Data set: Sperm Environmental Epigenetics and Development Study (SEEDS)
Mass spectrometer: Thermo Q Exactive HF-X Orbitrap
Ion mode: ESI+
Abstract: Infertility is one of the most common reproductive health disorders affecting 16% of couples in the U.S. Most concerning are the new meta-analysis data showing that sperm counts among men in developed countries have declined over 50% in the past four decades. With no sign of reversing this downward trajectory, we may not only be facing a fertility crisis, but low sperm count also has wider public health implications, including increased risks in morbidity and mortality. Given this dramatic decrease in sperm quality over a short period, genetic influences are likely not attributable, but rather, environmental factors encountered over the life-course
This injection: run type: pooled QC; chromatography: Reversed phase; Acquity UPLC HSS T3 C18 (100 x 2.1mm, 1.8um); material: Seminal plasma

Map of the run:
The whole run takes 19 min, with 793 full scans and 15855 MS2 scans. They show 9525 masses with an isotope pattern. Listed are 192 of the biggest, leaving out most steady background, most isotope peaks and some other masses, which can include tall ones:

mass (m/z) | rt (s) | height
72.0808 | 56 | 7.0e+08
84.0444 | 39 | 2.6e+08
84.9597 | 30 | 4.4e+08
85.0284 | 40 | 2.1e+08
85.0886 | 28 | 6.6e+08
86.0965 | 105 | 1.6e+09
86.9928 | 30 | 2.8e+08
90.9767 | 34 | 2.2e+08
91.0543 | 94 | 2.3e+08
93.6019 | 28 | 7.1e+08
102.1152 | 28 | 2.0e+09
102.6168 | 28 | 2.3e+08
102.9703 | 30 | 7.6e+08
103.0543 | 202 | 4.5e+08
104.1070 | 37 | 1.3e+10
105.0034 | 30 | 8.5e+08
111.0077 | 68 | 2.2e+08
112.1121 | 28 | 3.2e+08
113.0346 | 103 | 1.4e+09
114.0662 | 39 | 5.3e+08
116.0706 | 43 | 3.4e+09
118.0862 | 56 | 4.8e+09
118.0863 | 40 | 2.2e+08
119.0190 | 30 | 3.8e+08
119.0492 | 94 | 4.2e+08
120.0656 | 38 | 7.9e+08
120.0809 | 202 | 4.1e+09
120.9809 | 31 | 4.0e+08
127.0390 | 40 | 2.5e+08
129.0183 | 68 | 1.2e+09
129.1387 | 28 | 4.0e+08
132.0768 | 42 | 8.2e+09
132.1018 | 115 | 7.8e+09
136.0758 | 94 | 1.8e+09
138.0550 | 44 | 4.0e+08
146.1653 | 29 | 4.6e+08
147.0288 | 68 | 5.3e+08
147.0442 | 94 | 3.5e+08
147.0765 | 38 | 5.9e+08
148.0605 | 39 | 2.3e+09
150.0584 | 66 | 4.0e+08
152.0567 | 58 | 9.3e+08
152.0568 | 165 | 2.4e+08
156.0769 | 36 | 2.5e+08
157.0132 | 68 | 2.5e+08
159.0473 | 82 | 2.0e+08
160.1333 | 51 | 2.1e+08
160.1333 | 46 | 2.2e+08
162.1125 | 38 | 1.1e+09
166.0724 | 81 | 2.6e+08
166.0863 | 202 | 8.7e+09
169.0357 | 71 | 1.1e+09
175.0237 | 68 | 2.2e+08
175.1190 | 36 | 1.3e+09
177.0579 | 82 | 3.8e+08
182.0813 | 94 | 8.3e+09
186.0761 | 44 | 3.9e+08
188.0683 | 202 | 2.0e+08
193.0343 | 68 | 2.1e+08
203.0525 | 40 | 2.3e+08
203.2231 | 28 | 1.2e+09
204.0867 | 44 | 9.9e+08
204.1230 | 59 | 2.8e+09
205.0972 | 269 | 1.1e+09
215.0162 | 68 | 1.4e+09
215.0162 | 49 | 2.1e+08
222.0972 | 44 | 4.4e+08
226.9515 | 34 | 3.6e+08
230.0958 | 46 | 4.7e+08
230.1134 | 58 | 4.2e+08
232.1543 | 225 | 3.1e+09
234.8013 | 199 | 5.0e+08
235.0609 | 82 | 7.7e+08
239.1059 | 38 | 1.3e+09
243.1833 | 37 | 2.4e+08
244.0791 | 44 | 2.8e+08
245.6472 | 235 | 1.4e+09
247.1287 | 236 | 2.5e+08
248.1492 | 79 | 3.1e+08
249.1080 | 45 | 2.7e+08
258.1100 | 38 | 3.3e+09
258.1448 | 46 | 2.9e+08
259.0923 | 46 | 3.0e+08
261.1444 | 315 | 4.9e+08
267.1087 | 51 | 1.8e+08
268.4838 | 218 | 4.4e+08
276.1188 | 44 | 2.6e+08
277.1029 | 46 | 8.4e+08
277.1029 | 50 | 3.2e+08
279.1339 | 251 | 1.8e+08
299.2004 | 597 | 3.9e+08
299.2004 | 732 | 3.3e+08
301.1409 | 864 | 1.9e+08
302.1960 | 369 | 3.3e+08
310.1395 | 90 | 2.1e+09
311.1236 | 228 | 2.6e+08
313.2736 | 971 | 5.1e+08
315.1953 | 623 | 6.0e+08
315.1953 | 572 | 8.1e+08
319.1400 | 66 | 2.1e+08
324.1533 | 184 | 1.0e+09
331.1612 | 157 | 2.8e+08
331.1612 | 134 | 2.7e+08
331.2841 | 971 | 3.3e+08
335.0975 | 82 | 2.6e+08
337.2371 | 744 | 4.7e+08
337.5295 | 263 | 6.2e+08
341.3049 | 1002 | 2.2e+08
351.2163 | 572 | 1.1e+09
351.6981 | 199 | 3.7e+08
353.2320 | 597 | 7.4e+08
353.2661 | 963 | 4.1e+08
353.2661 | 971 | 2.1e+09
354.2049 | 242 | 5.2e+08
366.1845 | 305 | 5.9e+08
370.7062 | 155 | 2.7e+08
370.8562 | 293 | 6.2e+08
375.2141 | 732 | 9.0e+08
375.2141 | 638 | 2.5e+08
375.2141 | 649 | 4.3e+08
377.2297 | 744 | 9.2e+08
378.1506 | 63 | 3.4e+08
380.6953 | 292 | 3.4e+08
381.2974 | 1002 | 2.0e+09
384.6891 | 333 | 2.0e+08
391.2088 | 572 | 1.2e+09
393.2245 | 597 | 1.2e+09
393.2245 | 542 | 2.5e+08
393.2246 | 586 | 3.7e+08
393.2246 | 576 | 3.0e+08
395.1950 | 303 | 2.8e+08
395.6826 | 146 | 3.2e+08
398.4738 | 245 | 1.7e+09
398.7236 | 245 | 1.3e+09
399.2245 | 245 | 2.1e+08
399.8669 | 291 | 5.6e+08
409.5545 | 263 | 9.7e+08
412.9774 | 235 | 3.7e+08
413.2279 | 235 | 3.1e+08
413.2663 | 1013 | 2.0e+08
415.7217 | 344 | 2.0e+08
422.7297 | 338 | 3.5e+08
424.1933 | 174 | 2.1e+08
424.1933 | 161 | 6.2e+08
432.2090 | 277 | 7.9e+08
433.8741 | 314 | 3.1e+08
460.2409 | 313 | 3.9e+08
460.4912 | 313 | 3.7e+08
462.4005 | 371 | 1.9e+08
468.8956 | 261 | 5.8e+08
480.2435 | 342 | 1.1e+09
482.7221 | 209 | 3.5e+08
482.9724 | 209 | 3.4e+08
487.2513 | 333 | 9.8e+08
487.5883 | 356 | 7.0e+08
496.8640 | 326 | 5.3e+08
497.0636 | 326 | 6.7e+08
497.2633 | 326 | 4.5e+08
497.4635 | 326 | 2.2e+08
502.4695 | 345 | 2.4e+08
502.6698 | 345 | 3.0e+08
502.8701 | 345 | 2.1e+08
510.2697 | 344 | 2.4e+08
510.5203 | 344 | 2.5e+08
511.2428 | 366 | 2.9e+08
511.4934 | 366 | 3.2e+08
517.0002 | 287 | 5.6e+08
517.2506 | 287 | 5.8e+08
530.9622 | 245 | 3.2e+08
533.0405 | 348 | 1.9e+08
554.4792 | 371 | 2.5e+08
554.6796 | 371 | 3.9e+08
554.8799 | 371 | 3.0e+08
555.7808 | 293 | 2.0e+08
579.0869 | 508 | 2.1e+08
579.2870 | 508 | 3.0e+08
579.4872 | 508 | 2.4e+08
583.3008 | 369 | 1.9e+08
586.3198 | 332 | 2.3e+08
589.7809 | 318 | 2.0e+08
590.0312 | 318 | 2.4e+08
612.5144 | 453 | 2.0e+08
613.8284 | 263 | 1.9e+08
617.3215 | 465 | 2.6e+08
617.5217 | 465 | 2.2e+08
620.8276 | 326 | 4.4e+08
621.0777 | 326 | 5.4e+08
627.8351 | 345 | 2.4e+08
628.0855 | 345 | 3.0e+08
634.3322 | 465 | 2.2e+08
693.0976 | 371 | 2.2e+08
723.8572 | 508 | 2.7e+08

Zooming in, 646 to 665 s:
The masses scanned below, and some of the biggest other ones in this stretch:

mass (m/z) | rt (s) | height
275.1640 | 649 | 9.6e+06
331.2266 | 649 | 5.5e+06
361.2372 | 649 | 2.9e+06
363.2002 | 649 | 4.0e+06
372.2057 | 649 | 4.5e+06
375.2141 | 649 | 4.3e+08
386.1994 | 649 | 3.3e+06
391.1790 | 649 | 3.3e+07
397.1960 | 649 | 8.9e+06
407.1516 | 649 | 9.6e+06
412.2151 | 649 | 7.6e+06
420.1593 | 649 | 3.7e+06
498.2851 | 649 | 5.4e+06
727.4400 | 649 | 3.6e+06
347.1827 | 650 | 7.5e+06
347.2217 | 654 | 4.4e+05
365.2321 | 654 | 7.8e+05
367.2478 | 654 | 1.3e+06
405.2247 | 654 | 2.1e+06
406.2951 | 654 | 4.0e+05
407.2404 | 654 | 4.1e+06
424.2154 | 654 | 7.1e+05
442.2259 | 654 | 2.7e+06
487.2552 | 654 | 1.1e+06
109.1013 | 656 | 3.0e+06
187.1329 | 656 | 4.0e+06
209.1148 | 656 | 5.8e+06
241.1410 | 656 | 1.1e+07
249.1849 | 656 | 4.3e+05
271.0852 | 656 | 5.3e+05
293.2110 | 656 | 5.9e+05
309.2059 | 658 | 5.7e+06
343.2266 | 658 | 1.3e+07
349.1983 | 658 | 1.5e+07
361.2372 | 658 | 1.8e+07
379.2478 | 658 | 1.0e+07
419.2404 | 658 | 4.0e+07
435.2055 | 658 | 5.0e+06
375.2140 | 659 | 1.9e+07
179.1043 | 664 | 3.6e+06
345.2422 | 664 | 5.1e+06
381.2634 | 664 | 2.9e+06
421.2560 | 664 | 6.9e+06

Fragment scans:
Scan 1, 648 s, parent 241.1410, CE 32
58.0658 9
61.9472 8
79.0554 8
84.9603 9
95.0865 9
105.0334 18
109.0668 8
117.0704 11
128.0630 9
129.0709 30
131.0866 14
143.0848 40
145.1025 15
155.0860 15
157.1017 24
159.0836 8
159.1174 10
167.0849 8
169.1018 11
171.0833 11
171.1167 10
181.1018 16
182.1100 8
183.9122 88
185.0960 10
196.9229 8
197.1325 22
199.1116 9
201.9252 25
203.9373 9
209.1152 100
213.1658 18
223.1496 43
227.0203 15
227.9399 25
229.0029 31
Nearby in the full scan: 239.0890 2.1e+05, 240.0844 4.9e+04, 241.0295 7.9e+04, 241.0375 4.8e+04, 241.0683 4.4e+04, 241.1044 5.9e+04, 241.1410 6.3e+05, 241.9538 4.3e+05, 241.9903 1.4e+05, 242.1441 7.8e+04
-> Tentative composition C11H22NaO4+. A better scan would help confirm this.

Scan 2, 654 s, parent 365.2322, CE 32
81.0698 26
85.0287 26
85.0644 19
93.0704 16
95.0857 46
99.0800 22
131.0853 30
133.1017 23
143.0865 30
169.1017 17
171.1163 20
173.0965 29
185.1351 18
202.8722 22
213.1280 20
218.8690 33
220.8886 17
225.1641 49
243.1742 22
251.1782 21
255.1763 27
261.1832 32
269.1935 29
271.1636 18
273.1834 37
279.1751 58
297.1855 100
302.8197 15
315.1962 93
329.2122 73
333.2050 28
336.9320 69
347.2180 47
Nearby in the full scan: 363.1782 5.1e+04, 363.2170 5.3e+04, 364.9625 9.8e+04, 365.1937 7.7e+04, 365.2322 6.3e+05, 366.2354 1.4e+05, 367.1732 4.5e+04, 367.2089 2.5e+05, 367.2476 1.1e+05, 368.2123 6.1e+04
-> Composition C21H33O5+; not identified further.
Annotated peaks: m/z 329.2122 C21H29O3+ (loss of 2 H2O); m/z 315.1962 C20H27O3+; m/z 297.1855 C20H25O2+; m/z 279.1751 C20H23O+; m/z 243.1742 C17H23O+; m/z 173.0965 C12H13O+; m/z 171.1163 C13H15+; m/z 169.1017 C13H13+; m/z 143.0865 C11H11+; m/z 133.1017 C10H13+; m/z 131.0853 C10H11+; m/z 99.0800 C6H11O+; m/z 95.0857 C7H11+; m/z 93.0704 C7H9+; m/z 85.0644 C5H9O+; m/z 85.0287 C4H5O2+; m/z 81.0698 C6H9+

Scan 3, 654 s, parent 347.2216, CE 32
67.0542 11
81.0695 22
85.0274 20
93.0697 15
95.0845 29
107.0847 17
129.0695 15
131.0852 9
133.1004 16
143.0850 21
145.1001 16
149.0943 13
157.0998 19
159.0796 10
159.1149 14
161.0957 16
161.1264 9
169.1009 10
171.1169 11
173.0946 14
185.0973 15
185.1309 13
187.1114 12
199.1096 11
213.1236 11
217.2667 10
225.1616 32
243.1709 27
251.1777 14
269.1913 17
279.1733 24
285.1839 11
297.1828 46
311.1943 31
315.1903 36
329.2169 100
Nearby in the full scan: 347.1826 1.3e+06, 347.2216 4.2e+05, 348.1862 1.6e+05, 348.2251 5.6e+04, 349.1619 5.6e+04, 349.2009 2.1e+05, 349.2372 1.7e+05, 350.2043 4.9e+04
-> Composition C21H31O4+; not identified further. The spectrum may be mixed.

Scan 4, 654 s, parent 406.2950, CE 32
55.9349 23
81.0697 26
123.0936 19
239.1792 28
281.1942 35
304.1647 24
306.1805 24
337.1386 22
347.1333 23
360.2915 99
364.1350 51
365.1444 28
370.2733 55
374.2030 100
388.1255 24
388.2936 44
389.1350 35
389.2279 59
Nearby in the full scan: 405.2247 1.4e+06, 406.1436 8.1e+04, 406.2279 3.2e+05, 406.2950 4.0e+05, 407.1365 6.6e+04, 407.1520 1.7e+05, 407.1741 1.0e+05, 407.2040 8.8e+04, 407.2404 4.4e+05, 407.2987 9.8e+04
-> Composition C24H40NO4+; not identified further. A better scan would help confirm this. The spectrum may be mixed.

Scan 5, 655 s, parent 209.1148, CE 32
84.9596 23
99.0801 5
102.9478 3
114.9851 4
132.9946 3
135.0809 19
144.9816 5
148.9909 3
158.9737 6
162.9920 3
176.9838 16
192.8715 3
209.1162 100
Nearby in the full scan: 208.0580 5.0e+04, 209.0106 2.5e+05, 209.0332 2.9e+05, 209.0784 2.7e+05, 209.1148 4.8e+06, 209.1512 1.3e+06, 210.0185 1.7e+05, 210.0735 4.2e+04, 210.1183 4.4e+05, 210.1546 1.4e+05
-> Comes out with scan 1, whose fragments include this mass, so it may be a piece formed before the scan. From this scan alone: Composition C10H18NaO3+; not identified further. This ion alone may not settle the call.

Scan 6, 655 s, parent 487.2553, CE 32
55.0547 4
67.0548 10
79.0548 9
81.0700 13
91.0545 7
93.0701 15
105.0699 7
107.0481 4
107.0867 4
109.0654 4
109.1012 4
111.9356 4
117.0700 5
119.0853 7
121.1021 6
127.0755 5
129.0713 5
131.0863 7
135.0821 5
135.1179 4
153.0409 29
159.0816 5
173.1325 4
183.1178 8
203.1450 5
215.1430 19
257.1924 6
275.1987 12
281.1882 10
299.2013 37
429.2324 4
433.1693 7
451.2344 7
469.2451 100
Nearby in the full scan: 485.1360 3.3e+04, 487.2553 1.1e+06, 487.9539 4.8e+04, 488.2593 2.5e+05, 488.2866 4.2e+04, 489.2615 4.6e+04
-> Tentative composition C25H35N4O6+.
Annotated peaks: m/z 469.2451 C25H33N4O5+ (loss of H2O); m/z 451.2344 C25H31N4O4+ (loss of 2 H2O); m/z 299.2013 C20H27O2+; m/z 275.1987 C16H25N3O+•; m/z 215.1430 C15H19O+; m/z 183.1178 C14H15+; m/z 173.1325 C13H17+; m/z 153.0409 C5H5N4O2+; m/z 131.0863 C10H11+; m/z 127.0755 C7H11O2+; m/z 121.1021 C9H13+; m/z 119.0853 C9H11+; m/z 117.0700 C9H9+; m/z 109.0654 C7H9O+; m/z 105.0699 C8H9+; m/z 93.0701 C7H9+; m/z 91.0545 C7H7+; m/z 81.0700 C6H9+; m/z 79.0548 C6H7+; m/z 67.0548 C5H7+

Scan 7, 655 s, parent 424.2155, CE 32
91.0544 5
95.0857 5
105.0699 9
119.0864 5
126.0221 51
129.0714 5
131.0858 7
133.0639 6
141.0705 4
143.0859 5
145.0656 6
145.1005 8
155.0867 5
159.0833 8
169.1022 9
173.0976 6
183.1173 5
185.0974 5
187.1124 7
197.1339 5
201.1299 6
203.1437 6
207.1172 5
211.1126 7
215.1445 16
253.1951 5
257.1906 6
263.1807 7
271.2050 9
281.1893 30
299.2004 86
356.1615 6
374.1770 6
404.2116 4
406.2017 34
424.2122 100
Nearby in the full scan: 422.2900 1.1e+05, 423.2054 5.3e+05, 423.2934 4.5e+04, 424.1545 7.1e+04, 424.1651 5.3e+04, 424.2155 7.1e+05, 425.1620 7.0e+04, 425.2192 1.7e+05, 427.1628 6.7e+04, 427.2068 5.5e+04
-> Fragments with one fitting formula: 143.0859 C11H11+, 141.0705 C11H9+, 131.0858 C10H11+, 105.0699 C8H9+, 95.0857 C7H11+, 91.0544 C7H7+.

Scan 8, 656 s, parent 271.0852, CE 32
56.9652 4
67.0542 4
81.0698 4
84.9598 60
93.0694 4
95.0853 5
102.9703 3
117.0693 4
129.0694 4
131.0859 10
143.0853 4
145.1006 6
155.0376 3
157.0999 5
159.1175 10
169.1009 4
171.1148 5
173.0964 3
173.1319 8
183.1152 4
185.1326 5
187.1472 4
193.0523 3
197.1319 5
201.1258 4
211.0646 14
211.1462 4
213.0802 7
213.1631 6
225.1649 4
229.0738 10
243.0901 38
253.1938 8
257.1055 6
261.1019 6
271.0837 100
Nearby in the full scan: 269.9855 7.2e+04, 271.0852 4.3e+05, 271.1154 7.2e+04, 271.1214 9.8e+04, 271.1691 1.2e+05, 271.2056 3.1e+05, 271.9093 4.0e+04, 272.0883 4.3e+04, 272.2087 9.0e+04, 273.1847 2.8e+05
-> Precursor loses CO to 243.0901. Fragments with one fitting formula: 131.0859 C10H11+, 95.0853 C7H11+, 93.0694 C7H9+, 81.0698 C6H9+, 67.0542 C5H7+. The spectrum may be mixed.

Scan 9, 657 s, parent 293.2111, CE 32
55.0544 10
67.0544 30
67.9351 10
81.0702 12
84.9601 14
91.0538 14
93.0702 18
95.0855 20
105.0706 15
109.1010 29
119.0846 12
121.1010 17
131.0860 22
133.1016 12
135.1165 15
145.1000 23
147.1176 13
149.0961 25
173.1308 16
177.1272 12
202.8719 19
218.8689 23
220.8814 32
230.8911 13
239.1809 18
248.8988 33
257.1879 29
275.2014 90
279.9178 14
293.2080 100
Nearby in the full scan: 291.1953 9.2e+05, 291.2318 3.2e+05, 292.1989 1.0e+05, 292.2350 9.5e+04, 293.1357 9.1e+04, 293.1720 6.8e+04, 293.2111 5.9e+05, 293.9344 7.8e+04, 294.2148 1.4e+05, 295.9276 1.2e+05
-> Precursor loses H2O to 275.2014. Fragments with one fitting formula: 149.0961 C10H13O+, 135.1165 C10H15+, 133.1016 C10H13+, 131.0860 C10H11+, 121.1010 C9H13+, 109.1010 C8H13+, 95.0855 C7H11+, 93.0702 C7H9+, 91.0538 C7H7+, 81.0702 C6H9+, 67.0544 C5H7+, 55.0544 C4H7+. Possible markers: 91.0538 (benzyl or tropylium).

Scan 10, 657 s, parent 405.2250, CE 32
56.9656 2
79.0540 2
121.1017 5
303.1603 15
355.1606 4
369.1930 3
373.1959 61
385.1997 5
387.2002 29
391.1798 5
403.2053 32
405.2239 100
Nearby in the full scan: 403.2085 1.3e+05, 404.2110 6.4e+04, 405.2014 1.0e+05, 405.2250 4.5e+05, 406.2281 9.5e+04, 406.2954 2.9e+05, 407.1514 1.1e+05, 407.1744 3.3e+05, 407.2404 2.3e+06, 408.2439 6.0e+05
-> C21H34NaO6+; most likely C21H34O6 as [M+Na]+. No structure assigned.

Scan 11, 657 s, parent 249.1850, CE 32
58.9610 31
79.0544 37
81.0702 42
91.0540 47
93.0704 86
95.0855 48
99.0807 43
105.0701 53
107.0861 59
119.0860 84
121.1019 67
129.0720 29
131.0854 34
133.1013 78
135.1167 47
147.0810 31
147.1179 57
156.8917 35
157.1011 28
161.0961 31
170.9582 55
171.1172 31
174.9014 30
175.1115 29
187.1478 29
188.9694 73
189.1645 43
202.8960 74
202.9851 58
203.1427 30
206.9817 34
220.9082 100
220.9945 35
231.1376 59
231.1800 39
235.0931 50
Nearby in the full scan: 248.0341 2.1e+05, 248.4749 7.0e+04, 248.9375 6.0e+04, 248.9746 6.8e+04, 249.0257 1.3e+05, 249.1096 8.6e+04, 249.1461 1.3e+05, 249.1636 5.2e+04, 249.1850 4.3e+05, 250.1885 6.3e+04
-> Composition C16H25O2+; not identified further. The spectrum may be mixed.
Annotated peaks: m/z 203.1427 C14H19O+ (loss of C2H6O); m/z 189.1645 C14H21+ (loss of C2H4O2); m/z 187.1478 C14H19+ (loss of C2H6O2); m/z 175.1115 C12H15O+ (loss of C4H10O); m/z 171.1172 C13H15+; m/z 161.0961 C11H13O+ (loss of C5H12O); m/z 147.1179 C11H15+; m/z 147.0810 C10H11O+; m/z 135.1167 C10H15+; m/z 133.1013 C10H13+; m/z 131.0854 C10H11+; m/z 121.1019 C9H13+; m/z 119.0860 C9H11+; m/z 107.0861 C8H11+; m/z 105.0701 C8H9+; m/z 99.0807 C6H11O+; m/z 95.0855 C7H11+; m/z 93.0704 C7H9+; m/z 91.0540 C7H7+; m/z 81.0702 C6H9+; m/z 79.0544 C6H7+

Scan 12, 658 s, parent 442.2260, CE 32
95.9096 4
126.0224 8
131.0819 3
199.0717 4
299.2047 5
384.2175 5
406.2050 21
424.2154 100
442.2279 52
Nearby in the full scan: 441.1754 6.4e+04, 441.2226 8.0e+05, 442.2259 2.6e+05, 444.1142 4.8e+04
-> Composition C22H36NO6S+; not identified further. A better scan would help confirm this.
Ranked candidates for C22H37NO7S [M+H-H2O]+: CCCCCC(O)C=CC1C(O)CC(=O)C1CC=CCCCC(=O)NCCS(=O)(=O)O, p=0.15; something else, p=0.85
Annotated peaks: m/z 442.2279 C22H36NO6S+ (precursor); m/z 424.2154 C22H34NO5S+ (loss of H2O); m/z 406.2050 C22H32NO4S+ (loss of 2 H2O); m/z 299.2047 C17H31O2S+; m/z 126.0224 C2H8NO3S+

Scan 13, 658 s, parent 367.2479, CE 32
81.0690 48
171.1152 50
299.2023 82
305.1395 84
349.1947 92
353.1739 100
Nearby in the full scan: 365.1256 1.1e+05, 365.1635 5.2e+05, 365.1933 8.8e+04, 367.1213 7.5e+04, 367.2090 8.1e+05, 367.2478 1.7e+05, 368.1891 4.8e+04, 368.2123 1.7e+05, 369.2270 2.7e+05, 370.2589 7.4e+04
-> Tentative composition C21H35O5+. This ion alone may not settle the call. The spectrum may be mixed.

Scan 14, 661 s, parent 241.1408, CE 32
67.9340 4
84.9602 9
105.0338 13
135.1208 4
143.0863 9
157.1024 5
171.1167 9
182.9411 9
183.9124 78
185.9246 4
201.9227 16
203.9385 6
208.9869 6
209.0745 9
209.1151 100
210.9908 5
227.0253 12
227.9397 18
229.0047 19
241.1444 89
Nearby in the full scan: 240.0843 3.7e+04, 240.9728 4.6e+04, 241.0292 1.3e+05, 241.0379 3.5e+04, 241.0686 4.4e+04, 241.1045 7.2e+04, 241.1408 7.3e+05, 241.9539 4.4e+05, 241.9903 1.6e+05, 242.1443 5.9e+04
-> Precursor loses CH4O to 209.1151.

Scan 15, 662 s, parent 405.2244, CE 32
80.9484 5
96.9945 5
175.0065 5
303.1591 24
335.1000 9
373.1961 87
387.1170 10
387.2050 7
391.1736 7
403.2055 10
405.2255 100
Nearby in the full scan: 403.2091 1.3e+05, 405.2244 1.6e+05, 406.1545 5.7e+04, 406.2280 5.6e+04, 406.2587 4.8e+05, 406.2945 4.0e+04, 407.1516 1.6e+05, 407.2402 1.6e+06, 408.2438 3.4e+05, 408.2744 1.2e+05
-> Tentative composition C21H34NaO6+. A better scan would help confirm this.

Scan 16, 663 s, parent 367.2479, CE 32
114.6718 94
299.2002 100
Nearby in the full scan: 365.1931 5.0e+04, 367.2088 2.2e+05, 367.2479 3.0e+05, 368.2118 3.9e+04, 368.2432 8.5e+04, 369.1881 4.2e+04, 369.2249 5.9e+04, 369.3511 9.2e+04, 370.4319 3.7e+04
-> Composition C21H35O5+; not identified further. This ion alone may not settle the call.
Annotated peaks: m/z 299.2002 C20H27O2+

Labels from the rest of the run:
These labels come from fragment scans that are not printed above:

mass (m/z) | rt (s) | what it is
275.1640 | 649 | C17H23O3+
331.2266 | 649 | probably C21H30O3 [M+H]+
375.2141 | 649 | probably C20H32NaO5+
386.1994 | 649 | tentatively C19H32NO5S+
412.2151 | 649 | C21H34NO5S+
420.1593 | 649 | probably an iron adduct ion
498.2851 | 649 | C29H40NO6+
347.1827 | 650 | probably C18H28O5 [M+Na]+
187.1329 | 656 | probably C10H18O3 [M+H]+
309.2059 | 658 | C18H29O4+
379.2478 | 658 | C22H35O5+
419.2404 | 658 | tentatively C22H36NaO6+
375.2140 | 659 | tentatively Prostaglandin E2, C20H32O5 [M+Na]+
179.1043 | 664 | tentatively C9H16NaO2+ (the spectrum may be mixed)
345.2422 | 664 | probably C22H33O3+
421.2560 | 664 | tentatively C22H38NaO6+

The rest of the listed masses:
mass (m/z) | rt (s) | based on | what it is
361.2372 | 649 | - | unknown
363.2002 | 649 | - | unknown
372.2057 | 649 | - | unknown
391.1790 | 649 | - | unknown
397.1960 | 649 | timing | probably [M+2Na-H]+ of the molecule that gives 375.2141 (C20H32O5)
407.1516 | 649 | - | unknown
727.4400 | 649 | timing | probably [2M+Na]+ of the molecule that gives 375.2141 (C20H32O5)
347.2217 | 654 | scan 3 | probably C21H31O4+ (the spectrum may be mixed)
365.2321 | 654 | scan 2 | C21H33O5+
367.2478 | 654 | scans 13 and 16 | tentatively C21H35O5+ (the spectrum may be mixed)
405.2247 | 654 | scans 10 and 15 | probably C21H34O6 [M+Na]+
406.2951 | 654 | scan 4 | probably C24H40NO4+ (the spectrum may be mixed)
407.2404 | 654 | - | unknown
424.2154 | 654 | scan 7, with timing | probably an in-source fragment of the molecule that gives 442.2259 (C22H36NO6S+)
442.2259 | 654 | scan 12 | probably C22H36NO6S+
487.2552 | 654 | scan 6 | tentatively C25H35N4O6+
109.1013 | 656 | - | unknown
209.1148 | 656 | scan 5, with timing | probably [M+Na]+ of the molecule that gives 187.1329 (C10H18O3)
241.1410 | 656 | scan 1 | tentatively C11H22NaO4+
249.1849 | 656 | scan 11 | C16H25O2+ (the spectrum may be mixed)
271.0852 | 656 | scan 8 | unknown
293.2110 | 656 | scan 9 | unknown
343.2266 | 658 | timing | probably [M+H-2H2O]+ of the molecule that gives 379.2478 (C22H34O5)
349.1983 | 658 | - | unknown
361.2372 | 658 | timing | probably [M+H-H2O]+ of the molecule that gives 379.2478 (C22H34O5)
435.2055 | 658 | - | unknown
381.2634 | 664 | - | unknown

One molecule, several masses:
- At 649 s, 3 masses probably come from one molecule, C20H32O5: 375.2141 [M+Na]+, 397.1960 [M+2Na-H]+ and 727.4400 [2M+Na]+.
- At 656 s, 2 masses probably come from one molecule, C10H18O3: 187.1329 [M+H]+ and 209.1148 [M+Na]+.
- At 658 s, 3 masses probably come from one molecule, C22H34O5: 379.2478 [M+H]+, 361.2372 [M+H-H2O]+ and 343.2266 [M+H-2H2O]+.